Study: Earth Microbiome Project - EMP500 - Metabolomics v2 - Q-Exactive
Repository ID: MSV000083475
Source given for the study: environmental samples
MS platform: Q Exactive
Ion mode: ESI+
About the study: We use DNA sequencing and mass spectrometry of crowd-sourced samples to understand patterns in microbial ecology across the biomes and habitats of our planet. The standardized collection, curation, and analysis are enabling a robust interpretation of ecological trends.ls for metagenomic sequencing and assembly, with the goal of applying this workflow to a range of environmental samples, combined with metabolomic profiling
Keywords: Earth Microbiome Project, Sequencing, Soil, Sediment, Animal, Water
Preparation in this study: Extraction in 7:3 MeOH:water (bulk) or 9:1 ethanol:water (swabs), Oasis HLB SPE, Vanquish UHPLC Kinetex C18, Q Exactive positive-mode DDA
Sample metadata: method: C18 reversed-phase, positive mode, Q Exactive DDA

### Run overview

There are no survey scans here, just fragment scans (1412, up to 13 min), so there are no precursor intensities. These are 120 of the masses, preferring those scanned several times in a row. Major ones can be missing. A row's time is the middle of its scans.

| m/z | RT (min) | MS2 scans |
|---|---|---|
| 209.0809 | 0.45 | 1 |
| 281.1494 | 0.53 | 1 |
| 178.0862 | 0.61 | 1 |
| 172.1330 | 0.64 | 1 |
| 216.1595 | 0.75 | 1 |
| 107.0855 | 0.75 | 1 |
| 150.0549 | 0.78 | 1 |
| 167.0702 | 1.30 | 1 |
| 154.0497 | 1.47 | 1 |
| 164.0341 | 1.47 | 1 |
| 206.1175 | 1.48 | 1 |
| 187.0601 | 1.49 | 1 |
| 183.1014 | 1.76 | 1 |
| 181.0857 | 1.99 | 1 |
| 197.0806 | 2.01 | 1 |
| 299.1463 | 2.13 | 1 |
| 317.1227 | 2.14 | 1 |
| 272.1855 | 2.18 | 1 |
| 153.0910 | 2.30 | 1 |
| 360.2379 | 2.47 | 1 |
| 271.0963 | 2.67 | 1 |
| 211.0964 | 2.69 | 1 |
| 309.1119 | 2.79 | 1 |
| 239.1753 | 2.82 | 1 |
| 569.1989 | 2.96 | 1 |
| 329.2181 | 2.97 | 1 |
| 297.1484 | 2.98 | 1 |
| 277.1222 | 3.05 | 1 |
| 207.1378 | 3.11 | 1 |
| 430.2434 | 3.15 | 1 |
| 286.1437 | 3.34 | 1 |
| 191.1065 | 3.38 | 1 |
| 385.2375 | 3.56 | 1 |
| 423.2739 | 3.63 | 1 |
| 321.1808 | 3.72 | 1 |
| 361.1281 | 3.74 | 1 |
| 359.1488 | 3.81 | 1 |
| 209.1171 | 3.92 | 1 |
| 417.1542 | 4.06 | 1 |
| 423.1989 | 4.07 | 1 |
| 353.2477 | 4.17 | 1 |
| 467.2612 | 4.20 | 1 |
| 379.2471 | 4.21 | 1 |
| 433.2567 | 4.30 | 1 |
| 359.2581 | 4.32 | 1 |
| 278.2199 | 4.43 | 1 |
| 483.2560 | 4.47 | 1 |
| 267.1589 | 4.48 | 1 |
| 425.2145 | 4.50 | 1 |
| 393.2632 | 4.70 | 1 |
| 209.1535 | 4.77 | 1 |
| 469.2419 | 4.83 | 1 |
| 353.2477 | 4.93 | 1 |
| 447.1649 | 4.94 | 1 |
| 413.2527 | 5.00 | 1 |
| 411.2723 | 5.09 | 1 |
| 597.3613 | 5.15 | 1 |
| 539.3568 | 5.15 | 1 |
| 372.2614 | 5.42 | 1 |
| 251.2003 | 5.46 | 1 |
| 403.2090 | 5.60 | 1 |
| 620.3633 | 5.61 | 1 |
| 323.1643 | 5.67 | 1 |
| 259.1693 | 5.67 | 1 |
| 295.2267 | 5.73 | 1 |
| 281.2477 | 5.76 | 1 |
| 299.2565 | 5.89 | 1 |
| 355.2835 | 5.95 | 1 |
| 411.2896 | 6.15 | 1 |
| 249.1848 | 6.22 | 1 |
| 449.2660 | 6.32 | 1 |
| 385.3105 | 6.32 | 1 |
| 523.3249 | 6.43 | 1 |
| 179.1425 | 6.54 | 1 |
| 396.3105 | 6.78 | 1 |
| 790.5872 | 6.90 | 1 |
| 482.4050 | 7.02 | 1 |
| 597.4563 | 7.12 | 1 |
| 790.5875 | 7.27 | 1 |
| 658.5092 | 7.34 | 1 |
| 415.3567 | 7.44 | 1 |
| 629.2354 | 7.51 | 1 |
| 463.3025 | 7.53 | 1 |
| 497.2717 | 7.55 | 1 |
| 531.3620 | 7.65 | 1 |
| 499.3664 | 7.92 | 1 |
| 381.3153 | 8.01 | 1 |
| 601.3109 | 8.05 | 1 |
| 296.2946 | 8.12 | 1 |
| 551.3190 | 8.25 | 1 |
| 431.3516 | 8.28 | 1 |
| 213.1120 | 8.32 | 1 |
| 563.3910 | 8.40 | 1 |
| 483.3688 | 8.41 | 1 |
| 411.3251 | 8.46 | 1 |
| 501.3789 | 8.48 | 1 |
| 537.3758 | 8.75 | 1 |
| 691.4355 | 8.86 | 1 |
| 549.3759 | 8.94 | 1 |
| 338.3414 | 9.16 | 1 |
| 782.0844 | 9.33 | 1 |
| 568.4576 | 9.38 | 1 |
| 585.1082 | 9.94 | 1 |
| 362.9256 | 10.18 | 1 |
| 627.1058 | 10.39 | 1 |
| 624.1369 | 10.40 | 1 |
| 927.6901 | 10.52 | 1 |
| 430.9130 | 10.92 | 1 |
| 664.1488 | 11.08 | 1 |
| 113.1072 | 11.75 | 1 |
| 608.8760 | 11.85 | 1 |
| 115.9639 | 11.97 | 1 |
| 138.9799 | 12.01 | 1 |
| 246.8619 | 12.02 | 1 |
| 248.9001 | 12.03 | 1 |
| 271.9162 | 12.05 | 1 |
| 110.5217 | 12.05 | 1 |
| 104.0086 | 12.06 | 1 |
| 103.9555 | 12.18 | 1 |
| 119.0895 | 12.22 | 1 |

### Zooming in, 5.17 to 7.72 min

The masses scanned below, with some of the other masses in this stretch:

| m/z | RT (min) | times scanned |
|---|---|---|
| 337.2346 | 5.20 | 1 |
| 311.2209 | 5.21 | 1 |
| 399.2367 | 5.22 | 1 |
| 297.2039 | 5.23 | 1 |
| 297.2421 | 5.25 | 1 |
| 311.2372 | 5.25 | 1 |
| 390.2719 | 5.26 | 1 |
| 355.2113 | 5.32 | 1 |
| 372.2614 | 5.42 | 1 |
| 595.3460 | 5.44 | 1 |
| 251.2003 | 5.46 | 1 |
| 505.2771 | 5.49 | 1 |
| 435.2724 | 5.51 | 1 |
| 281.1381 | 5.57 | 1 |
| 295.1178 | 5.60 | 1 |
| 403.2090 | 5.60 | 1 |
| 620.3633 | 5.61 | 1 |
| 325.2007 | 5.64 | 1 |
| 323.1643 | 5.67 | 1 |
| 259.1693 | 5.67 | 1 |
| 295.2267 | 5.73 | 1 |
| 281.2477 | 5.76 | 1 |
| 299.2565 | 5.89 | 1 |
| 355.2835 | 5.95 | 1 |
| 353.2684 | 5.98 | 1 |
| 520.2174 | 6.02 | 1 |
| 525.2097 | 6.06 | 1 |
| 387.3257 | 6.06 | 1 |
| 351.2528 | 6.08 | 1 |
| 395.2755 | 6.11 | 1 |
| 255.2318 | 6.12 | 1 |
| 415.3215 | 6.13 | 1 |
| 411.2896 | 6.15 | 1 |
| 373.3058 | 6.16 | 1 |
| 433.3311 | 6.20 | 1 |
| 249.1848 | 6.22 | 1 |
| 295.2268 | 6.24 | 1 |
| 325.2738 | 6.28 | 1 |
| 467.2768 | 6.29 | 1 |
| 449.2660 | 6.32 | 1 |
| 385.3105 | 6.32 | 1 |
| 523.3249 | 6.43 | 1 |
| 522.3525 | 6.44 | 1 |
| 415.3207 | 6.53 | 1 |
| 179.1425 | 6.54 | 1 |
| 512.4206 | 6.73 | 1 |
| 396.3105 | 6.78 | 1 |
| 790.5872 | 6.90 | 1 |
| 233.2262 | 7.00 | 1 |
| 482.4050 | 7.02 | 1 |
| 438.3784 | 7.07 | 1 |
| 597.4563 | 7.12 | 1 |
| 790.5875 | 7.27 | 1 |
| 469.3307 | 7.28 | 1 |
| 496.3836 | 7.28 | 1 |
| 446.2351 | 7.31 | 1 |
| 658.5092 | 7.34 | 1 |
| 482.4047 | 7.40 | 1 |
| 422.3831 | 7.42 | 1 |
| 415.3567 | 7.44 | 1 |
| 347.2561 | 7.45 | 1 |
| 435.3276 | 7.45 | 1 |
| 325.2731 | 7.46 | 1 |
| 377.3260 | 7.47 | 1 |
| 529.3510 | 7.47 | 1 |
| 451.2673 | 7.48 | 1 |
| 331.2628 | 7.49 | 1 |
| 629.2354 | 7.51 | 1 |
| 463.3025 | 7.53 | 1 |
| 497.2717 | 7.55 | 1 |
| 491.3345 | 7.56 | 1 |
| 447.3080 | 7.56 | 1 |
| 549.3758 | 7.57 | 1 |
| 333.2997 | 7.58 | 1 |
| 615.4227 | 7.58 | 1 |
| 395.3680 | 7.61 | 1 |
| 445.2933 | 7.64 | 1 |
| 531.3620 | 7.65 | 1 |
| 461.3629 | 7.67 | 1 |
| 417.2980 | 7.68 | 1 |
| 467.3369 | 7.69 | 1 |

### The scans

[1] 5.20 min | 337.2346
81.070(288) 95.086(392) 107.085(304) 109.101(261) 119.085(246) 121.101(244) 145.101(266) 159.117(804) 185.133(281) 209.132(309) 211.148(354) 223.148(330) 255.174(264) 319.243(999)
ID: Ion C18H34NaO4+, likely [M+Na]+ of C18H34O4; structure open. A better scan would help confirm this. Confidence 0.75.
Peak assignments: 81.070 C6H9+; 95.086 C7H11+; 107.085 C8H11+; 109.101 C8H13+; 119.085 C9H11+; 145.101 C11H13+; 159.117 C12H15+; 185.133 C14H17+

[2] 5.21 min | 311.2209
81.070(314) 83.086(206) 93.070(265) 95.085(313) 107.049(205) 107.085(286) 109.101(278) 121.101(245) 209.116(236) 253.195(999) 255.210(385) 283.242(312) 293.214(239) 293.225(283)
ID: Ion formula C18H31O4+; adduct and structure open. A better scan would help confirm this. Confidence 0.94.
Peak assignments: 81.070 C6H9+; 83.086 C6H11+; 93.070 C7H9+; 95.085 C7H11+; 107.049 C7H7O+; 107.085 C8H11+; 109.101 C8H13+; 209.116 C12H17O3+

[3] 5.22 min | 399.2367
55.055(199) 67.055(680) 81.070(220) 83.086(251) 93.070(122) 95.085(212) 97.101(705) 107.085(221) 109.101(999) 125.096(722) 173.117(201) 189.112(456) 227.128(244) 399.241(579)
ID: By mass alone: 173.117 C9H17O3+, 125.096 C8H13O+, 109.101 C8H13+, 107.085 C8H11+, 97.101 C7H13+, 95.085 C7H11+, 93.070 C7H9+, 83.086 C6H11+, 81.070 C6H9+, 67.055 C5H7+, 55.055 C4H7+. Candidate ion formulas, none certain: C21H35O7+, score 0.47. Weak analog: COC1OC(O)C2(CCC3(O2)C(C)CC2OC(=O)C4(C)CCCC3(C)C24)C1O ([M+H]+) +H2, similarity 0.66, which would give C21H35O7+.

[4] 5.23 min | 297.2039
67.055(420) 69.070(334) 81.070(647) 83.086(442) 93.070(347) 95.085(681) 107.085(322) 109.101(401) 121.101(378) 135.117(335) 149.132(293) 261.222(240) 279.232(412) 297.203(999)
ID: By mass alone: 149.132 C11H17+, 135.117 C10H15+, 95.085 C7H11+, 93.070 C7H9+, 83.086 C6H11+, 81.070 C6H9+, 69.070 C5H9+, 67.055 C5H7+.

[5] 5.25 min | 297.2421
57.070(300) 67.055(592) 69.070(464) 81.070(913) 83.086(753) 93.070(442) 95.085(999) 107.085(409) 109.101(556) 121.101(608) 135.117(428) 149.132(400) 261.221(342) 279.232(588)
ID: Tentatively the lipid FA 18:1;O2 (C18H34O4, [M+H-H2O]+). Confidence 0.54.
Peak assignments: 57.070 C4H9+; 67.055 C5H7+; 69.070 C5H9+; 81.070 C6H9+; 83.086 C6H11+; 93.070 C7H9+; 95.085 C7H11+; 107.085 C8H11+; 109.101 C8H13+; 135.117 C10H15+; 149.132 C11H17+; 261.221 C18H29O+ (2 H2O lost); 279.232 C18H31O2+ (H2O lost)

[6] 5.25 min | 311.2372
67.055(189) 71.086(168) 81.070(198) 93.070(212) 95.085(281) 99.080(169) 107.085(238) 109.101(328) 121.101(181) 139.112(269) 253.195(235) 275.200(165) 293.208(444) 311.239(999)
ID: By mass alone: 139.112 C9H15O+, 109.101 C8H13+, 107.085 C8H11+, 99.080 C6H11O+, 95.085 C7H11+, 93.070 C7H9+, 81.070 C6H9+, 71.086 C5H11+, 67.055 C5H7+.

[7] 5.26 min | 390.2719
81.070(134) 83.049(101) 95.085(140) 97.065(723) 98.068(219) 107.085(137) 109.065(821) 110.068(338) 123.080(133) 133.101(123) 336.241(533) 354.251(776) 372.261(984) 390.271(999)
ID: Ion formula C24H37O4+; adduct and structure open. What was isolated is the M+1 isotope of that ion.

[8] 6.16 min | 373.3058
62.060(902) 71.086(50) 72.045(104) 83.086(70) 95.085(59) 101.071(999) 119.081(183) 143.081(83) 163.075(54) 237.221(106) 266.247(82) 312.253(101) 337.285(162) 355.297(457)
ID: Ion C20H41N2O4+, likely [M+H]+ of C20H40N2O4; structure open. Confidence 0.96. Likely class: Carboxylic acids and derivatives.
Ranked candidates for C20H40N2O4 [M+H]+: CCCCCCCCCCCCCC(O)CC(=O)NCC(=O)NCCO (in silico), p=20%; other, p=80%
Peak assignments: 62.060 C2H8NO+; 71.086 C5H11+; 72.045 C3H6NO+; 83.086 C6H11+; 95.085 C7H11+; 101.071 C4H9N2O+; 119.081 C4H11N2O2+; 143.081 C6H11N2O2+; 163.075 C10H11O2+; 237.221 C16H29O+; 266.247 C17H32NO+; 312.253 C18H34NO3+ (C2H7NO lost); 337.285 C20H37N2O2+ (2 H2O lost)

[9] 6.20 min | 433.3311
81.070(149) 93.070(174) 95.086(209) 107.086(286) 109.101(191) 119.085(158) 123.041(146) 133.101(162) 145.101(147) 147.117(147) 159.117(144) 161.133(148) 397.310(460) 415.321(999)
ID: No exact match. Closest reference: Deoxycholic acid, CC(CCC(=O)O)C1CCC2C3CCC4CC(O)CCC4(C)C3CC(O)C12C ([M+H-H2O]+ 375.2894), shifted by +58.0419 (+C3H6O). Ion formula C27H45O4+. The scaffold is a hypothesis.
Peak assignments: 81.070 C6H9+; 93.070 C7H9+; 95.086 C7H11+; 107.086 C8H11+; 109.101 C8H13+; 119.085 C9H11+; 145.101 C11H13+; 147.117 C11H15+; 159.117 C12H15+; 161.133 C12H17+; 397.310 C27H41O2+ (2 H2O lost); 415.321 C27H43O3+ (H2O lost)

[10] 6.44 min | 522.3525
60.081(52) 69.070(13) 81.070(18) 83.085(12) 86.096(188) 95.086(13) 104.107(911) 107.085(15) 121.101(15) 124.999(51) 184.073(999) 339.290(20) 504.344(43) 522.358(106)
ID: Ion formula C24H54NNaO7P+; adduct and structure open. Another ion of the same compound would help confirm this. Confidence 0.95.
Peak assignments: 60.081 C3H10N+; 86.096 C5H12N+; 104.107 C5H14NO+; 522.358 C24H54NNaO7P+ precursor

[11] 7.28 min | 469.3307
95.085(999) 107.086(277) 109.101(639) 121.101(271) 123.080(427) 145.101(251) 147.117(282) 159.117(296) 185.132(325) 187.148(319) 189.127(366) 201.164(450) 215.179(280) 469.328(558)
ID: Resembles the [M+H]+ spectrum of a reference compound (CC(=CCCC(C)C1CCC2(C)C3=CCC4C(C)(C)C(=O)CCC4(C)C3CCC12C)C(=O)O, m/z 455.3520); the precursor differs by +O -H2. Formula C30H44O4, [M+H]+. Most simply CH2 oxidized to a carbonyl, position undetermined. Treat the relationship as a lead only.
Peak assignments: 95.085 C7H11+; 107.086 C8H11+; 109.101 C8H13+; 123.080 C8H11O+; 145.101 C11H13+; 147.117 C11H15+; 159.117 C12H15+; 187.148 C14H19+; 189.127 C13H17O+; 201.164 C15H21+; 215.179 C16H23+; 469.328 C30H45O4+ precursor

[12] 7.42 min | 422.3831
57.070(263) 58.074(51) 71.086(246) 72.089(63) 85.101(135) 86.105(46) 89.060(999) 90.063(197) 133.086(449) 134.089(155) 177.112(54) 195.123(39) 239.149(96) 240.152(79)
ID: [M+NH4]+ of C23H48O5; a weak lead is 2-[2-[2-(2-pentadecoxyethoxy)ethoxy]ethoxy]ethanol, CCCCCCCCCCCCCCCOCCOCCOCCOCCO or something close to it. Confidence 0.60. Likely class: Organooxygen compounds.
Peak assignments: 57.070 C4H9+; 71.086 C5H11+; 85.101 C6H13+

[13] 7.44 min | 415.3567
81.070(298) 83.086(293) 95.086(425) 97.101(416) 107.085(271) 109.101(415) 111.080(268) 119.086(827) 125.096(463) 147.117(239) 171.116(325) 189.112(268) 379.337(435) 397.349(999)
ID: Ion C28H47O2+, likely [M+H]+ of C28H46O2; structure open. Confidence 0.85.
Peak assignments: 81.070 C6H9+; 83.086 C6H11+; 95.086 C7H11+; 97.101 C7H13+; 107.085 C8H11+; 109.101 C8H13+; 111.080 C7H11O+; 119.086 C9H11+; 125.096 C8H13O+; 147.117 C11H15+; 171.116 C13H15+

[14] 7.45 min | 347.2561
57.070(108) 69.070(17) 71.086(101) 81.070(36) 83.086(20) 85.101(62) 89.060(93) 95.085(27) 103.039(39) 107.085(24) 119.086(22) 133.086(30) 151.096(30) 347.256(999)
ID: By mass alone: 119.086 C9H11+, 107.085 C8H11+, 103.039 C4H7O3+, 95.085 C7H11+, 89.060 C4H9O2+, 85.101 C6H13+, 83.086 C6H11+, 81.070 C6H9+, 71.086 C5H11+, 69.070 C5H9+.

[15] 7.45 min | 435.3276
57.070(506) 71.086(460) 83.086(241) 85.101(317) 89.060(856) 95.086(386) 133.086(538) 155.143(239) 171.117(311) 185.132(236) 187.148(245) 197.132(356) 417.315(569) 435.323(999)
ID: By mass alone: 171.117 C13H15+, 155.143 C10H19O+, 95.086 C7H11+, 89.060 C4H9O2+, 85.101 C6H13+, 83.086 C6H11+, 71.086 C5H11+.

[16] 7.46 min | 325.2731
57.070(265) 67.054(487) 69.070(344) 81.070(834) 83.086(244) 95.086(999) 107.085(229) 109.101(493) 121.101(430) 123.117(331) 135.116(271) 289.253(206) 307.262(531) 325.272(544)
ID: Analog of FA 18:1; mass difference +42.0106, +C2H2O. That gives C20H36O3 ([M+H]+). The formula is firmer than the structure.
Peak assignments: 57.070 C4H9+; 67.054 C5H7+; 69.070 C5H9+; 81.070 C6H9+; 83.086 C6H11+; 95.086 C7H11+; 107.085 C8H11+; 109.101 C8H13+; 123.117 C9H15+; 135.116 C10H15+; 289.253 C20H33O+ (2 H2O lost); 307.262 C20H35O2+ (H2O lost); 325.272 C20H37O3+ precursor

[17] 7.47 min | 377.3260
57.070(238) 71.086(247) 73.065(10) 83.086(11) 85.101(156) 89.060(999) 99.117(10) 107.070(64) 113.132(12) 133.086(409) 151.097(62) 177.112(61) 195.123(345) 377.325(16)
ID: [M+H]+ of C21H44O5; a weak lead is 2-[2-[2-(2-tridecoxyethoxy)ethoxy]ethoxy]ethanol, CCCCCCCCCCCCCOCCOCCOCCOCCO or something close to it. Confidence 0.58. Likely class: Organooxygen compounds.
Peak assignments: 57.070 C4H9+; 71.086 C5H11+; 85.101 C6H13+; 107.070 C4H11O3+; 151.097 C6H15O4+; 195.123 C8H19O5+; 377.325 C21H45O5+ precursor

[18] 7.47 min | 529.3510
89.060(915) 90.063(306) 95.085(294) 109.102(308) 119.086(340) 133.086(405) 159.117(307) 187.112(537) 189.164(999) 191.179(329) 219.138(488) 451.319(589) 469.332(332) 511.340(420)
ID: Mass differences fit H2O to 511.340. By mass alone: 159.117 C12H15+, 119.086 C9H11+, 109.102 C8H13+, 95.085 C7H11+, 89.060 C4H9O2+.

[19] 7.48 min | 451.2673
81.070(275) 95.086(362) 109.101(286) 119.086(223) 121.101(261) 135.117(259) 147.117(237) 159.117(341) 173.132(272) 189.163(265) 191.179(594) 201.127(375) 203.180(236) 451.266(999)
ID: By mass alone: 173.132 C13H17+, 159.117 C12H15+, 147.117 C11H15+, 135.117 C10H15+, 119.086 C9H11+, 109.101 C8H13+, 95.086 C7H11+, 81.070 C6H9+.

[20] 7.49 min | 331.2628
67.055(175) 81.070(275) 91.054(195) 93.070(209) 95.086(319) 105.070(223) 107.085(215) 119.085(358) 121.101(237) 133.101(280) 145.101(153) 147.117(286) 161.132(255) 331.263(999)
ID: Tentatively the lipid FA 22:4;O (C22H36O3, [M+H-H2O]+). Confidence 0.81.
Peak assignments: 67.055 C5H7+; 81.070 C6H9+; 91.054 C7H7+; 93.070 C7H9+; 95.086 C7H11+; 105.070 C8H9+; 107.085 C8H11+; 119.085 C9H11+; 145.101 C11H13+; 147.117 C11H15+; 161.132 C12H17+; 331.263 C22H35O2+ precursor

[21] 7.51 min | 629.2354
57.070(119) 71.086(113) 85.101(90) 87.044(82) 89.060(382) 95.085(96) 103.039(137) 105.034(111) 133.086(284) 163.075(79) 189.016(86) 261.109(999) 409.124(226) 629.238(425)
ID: Ion C34H38NaO10+, likely [M+Na]+ of C34H38O10; structure open. A better scan would help confirm this. Confidence 0.77.
Peak assignments: 57.070 C4H9+; 71.086 C5H11+; 85.101 C6H13+; 87.044 C4H7O2+; 95.085 C7H11+; 103.039 C4H7O3+; 105.034 C7H5O+; 163.075 C10H11O2+; 189.016 C8H6NaO4+; 261.109 C13H18NaO4+; 409.124 C21H22NaO7+; 629.238 C34H38NaO10+ precursor

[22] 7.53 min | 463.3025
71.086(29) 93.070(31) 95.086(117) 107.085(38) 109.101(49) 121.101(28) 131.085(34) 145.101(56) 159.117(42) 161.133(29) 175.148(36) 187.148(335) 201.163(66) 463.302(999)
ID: Best ion formula, uncertain: C25H44NaO6+. Another ion of the same compound would help confirm this. Confidence 0.76.
Peak assignments: 71.086 C5H11+; 93.070 C7H9+; 95.086 C7H11+; 107.085 C8H11+; 109.101 C8H13+; 131.085 C10H11+; 145.101 C11H13+; 159.117 C12H15+; 161.133 C12H17+; 175.148 C13H19+; 187.148 C14H19+; 463.302 C25H44NaO6+ precursor

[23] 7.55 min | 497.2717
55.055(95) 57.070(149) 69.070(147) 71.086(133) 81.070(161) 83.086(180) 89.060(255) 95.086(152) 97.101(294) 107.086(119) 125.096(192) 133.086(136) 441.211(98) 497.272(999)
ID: Ion C24H42NaO9+, likely [M+Na]+ of C24H42O9; structure open. A better scan would help confirm this. Confidence 0.86.
Peak assignments: 55.055 C4H7+; 57.070 C4H9+; 69.070 C5H9+; 71.086 C5H11+; 81.070 C6H9+; 83.086 C6H11+; 89.060 C4H9O2+; 95.086 C7H11+; 97.101 C7H13+; 107.086 C8H11+; 125.096 C8H13O+; 497.272 C24H42NaO9+ precursor

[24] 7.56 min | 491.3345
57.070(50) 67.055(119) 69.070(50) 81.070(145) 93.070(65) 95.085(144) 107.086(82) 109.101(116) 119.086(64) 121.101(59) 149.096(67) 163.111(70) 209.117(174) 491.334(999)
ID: By mass alone: 163.111 C11H15O+, 149.096 C10H13O+, 119.086 C9H11+, 109.101 C8H13+, 107.086 C8H11+, 95.085 C7H11+, 93.070 C7H9+, 81.070 C6H9+, 69.070 C5H9+, 67.055 C5H7+, 57.070 C4H9+. Candidate ion formulas, none certain: C27H48NaO6+, score 0.14.

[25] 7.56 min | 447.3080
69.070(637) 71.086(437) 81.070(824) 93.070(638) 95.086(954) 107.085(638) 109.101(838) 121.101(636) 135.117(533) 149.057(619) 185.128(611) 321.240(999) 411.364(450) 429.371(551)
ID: By mass alone: 135.117 C10H15+, 109.101 C8H13+, 107.085 C8H11+, 95.086 C7H11+, 93.070 C7H9+, 81.070 C6H9+, 71.086 C5H11+, 69.070 C5H9+. Candidate ion formulas, none certain: C25H44NaO5+, score 0.10.

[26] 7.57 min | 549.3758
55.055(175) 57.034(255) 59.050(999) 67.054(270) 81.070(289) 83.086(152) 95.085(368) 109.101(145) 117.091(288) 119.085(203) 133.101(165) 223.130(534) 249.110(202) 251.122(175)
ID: By mass alone: 119.085 C9H11+, 117.091 C6H13O2+, 109.101 C8H13+, 95.085 C7H11+, 83.086 C6H11+, 81.070 C6H9+, 67.054 C5H7+, 59.050 C3H7O+, 57.034 C3H5O+. Candidate ion formulas, none certain: C30H54NaO7+, score 0.12.

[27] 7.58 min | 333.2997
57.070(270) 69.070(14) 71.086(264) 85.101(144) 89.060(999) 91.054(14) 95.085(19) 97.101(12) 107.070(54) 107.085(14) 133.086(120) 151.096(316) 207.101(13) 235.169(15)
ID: [M+H]+ of C19H40O4; a weak lead is 2-[2-(2-tridecoxyethoxy)ethoxy]ethanol, CCCCCCCCCCCCCOCCOCCOCCO or something close to it. Confidence 0.65. Likely class: Organooxygen compounds.
Peak assignments: 57.070 C4H9+; 71.086 C5H11+; 85.101 C6H13+; 107.070 C4H11O3+; 151.096 C6H15O4+

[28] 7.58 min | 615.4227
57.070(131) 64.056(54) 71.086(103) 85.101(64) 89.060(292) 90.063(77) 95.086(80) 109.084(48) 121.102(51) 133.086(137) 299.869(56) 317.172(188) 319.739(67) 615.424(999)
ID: Ion C35H60NaO7+, likely [M+Na]+ of C35H60O7; structure open. Confidence 0.73.
Peak assignments: 57.070 C4H9+; 71.086 C5H11+; 85.101 C6H13+; 95.086 C7H11+; 317.172 C17H26NaO4+; 615.424 C35H60NaO7+ precursor

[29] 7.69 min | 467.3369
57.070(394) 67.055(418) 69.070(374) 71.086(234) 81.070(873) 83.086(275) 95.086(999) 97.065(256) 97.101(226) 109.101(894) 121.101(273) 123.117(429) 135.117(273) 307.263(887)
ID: Best ion formula, uncertain: C27H47O6+. Confidence 0.69.
Peak assignments: 57.070 C4H9+; 67.055 C5H7+; 69.070 C5H9+; 71.086 C5H11+; 81.070 C6H9+; 83.086 C6H11+; 95.086 C7H11+; 97.065 C6H9O+; 97.101 C7H13+; 109.101 C8H13+; 123.117 C9H15+; 135.117 C10H15+; 307.263 C20H35O2+

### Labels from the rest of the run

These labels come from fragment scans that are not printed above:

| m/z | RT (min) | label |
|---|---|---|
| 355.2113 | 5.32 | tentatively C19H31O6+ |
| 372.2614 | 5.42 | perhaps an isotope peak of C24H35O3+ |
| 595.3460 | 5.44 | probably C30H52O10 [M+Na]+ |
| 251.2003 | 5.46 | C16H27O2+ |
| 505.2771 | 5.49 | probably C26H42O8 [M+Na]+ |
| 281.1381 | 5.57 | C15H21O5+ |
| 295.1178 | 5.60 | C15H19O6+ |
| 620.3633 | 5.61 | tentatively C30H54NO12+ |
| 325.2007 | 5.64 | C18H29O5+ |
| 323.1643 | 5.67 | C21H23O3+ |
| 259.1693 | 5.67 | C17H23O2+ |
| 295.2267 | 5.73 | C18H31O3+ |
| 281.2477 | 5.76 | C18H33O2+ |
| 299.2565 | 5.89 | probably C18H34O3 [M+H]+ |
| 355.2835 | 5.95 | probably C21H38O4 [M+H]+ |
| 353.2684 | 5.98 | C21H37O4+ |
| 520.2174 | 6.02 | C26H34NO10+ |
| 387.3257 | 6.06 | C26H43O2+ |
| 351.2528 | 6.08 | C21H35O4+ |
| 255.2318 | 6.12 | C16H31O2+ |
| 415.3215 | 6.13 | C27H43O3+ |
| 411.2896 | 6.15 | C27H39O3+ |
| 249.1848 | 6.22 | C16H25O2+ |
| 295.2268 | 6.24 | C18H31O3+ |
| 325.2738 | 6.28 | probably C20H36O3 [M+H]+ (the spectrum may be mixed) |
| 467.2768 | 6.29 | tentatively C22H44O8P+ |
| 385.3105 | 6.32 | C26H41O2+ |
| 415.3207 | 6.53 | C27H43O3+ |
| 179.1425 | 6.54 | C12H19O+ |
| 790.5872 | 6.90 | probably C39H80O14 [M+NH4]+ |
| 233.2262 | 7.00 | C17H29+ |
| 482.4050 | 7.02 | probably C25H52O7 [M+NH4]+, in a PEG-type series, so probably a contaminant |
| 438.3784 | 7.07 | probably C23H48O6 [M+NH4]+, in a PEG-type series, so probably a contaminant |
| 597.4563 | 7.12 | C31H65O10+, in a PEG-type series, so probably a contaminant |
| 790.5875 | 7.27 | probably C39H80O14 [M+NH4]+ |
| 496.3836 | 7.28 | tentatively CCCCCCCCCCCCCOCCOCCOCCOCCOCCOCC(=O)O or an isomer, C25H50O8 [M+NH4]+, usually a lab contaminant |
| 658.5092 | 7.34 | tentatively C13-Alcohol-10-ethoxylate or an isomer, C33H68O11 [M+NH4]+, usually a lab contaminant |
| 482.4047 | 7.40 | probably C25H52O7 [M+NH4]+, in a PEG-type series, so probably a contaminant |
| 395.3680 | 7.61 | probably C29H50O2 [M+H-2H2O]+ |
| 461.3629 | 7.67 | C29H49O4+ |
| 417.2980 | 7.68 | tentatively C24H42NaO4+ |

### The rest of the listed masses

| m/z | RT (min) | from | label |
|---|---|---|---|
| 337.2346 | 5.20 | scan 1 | probably C18H34O4 [M+Na]+ |
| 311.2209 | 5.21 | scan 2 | probably C18H31O4+ |
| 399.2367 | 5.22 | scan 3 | no label |
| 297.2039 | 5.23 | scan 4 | no label |
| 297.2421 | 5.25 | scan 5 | tentatively FA 18:1;O2, C18H34O4 [M+H-H2O]+ |
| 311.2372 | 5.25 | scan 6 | no label |
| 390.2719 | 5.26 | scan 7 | perhaps an isotope peak of C24H37O4+ |
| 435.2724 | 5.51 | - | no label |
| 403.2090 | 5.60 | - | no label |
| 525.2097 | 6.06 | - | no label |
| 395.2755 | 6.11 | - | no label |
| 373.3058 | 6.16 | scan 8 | probably C20H40N2O4 [M+H]+ |
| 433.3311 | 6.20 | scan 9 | C27H45O4+ |
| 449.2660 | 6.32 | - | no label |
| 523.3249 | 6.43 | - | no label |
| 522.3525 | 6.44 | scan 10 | probably C24H54NNaO7P+ |
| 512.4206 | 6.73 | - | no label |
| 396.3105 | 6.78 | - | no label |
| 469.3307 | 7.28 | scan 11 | probably C30H44O4 [M+H]+ |
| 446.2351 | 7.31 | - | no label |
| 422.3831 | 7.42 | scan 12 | tentatively 2-[2-[2-(2-pentadecoxyethoxy)ethoxy]ethoxy]ethanol or an isomer, C23H48O5 [M+NH4]+, usually a lab contaminant |
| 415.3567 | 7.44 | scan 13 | probably C28H46O2 [M+H]+ |
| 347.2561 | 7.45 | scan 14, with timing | probably [M+Na]+ of the molecule that gives 325.2731 (C20H36O3) |
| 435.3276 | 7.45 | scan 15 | no label |
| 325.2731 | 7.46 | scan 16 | probably C20H36O3 [M+H]+ |
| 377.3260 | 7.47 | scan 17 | tentatively 2-[2-[2-(2-tridecoxyethoxy)ethoxy]ethoxy]ethanol or an isomer, C21H44O5 [M+H]+, usually a lab contaminant |
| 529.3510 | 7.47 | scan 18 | no label |
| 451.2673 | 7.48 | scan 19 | no label |
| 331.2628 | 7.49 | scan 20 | tentatively FA 22:4;O, C22H36O3 [M+H-H2O]+ |
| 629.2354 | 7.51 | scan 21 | probably C34H38O10 [M+Na]+ |
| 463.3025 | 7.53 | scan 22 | tentatively C25H44NaO6+ |
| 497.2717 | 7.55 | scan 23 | probably C24H42O9 [M+Na]+ |
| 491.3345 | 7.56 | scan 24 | no label |
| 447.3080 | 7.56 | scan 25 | no label |
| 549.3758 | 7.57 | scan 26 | no label |
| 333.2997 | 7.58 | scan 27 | tentatively 2-[2-(2-tridecoxyethoxy)ethoxy]ethanol or an isomer, C19H40O4 [M+H]+, usually a lab contaminant |
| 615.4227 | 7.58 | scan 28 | probably C35H60O7 [M+Na]+ |
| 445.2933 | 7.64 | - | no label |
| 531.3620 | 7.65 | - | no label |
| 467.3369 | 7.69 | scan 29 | tentatively C27H47O6+ |

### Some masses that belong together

- At 7.46 min, 2 masses probably come from one molecule, C20H36O3: 325.2731 [M+H]+ and 347.2561 [M+Na]+.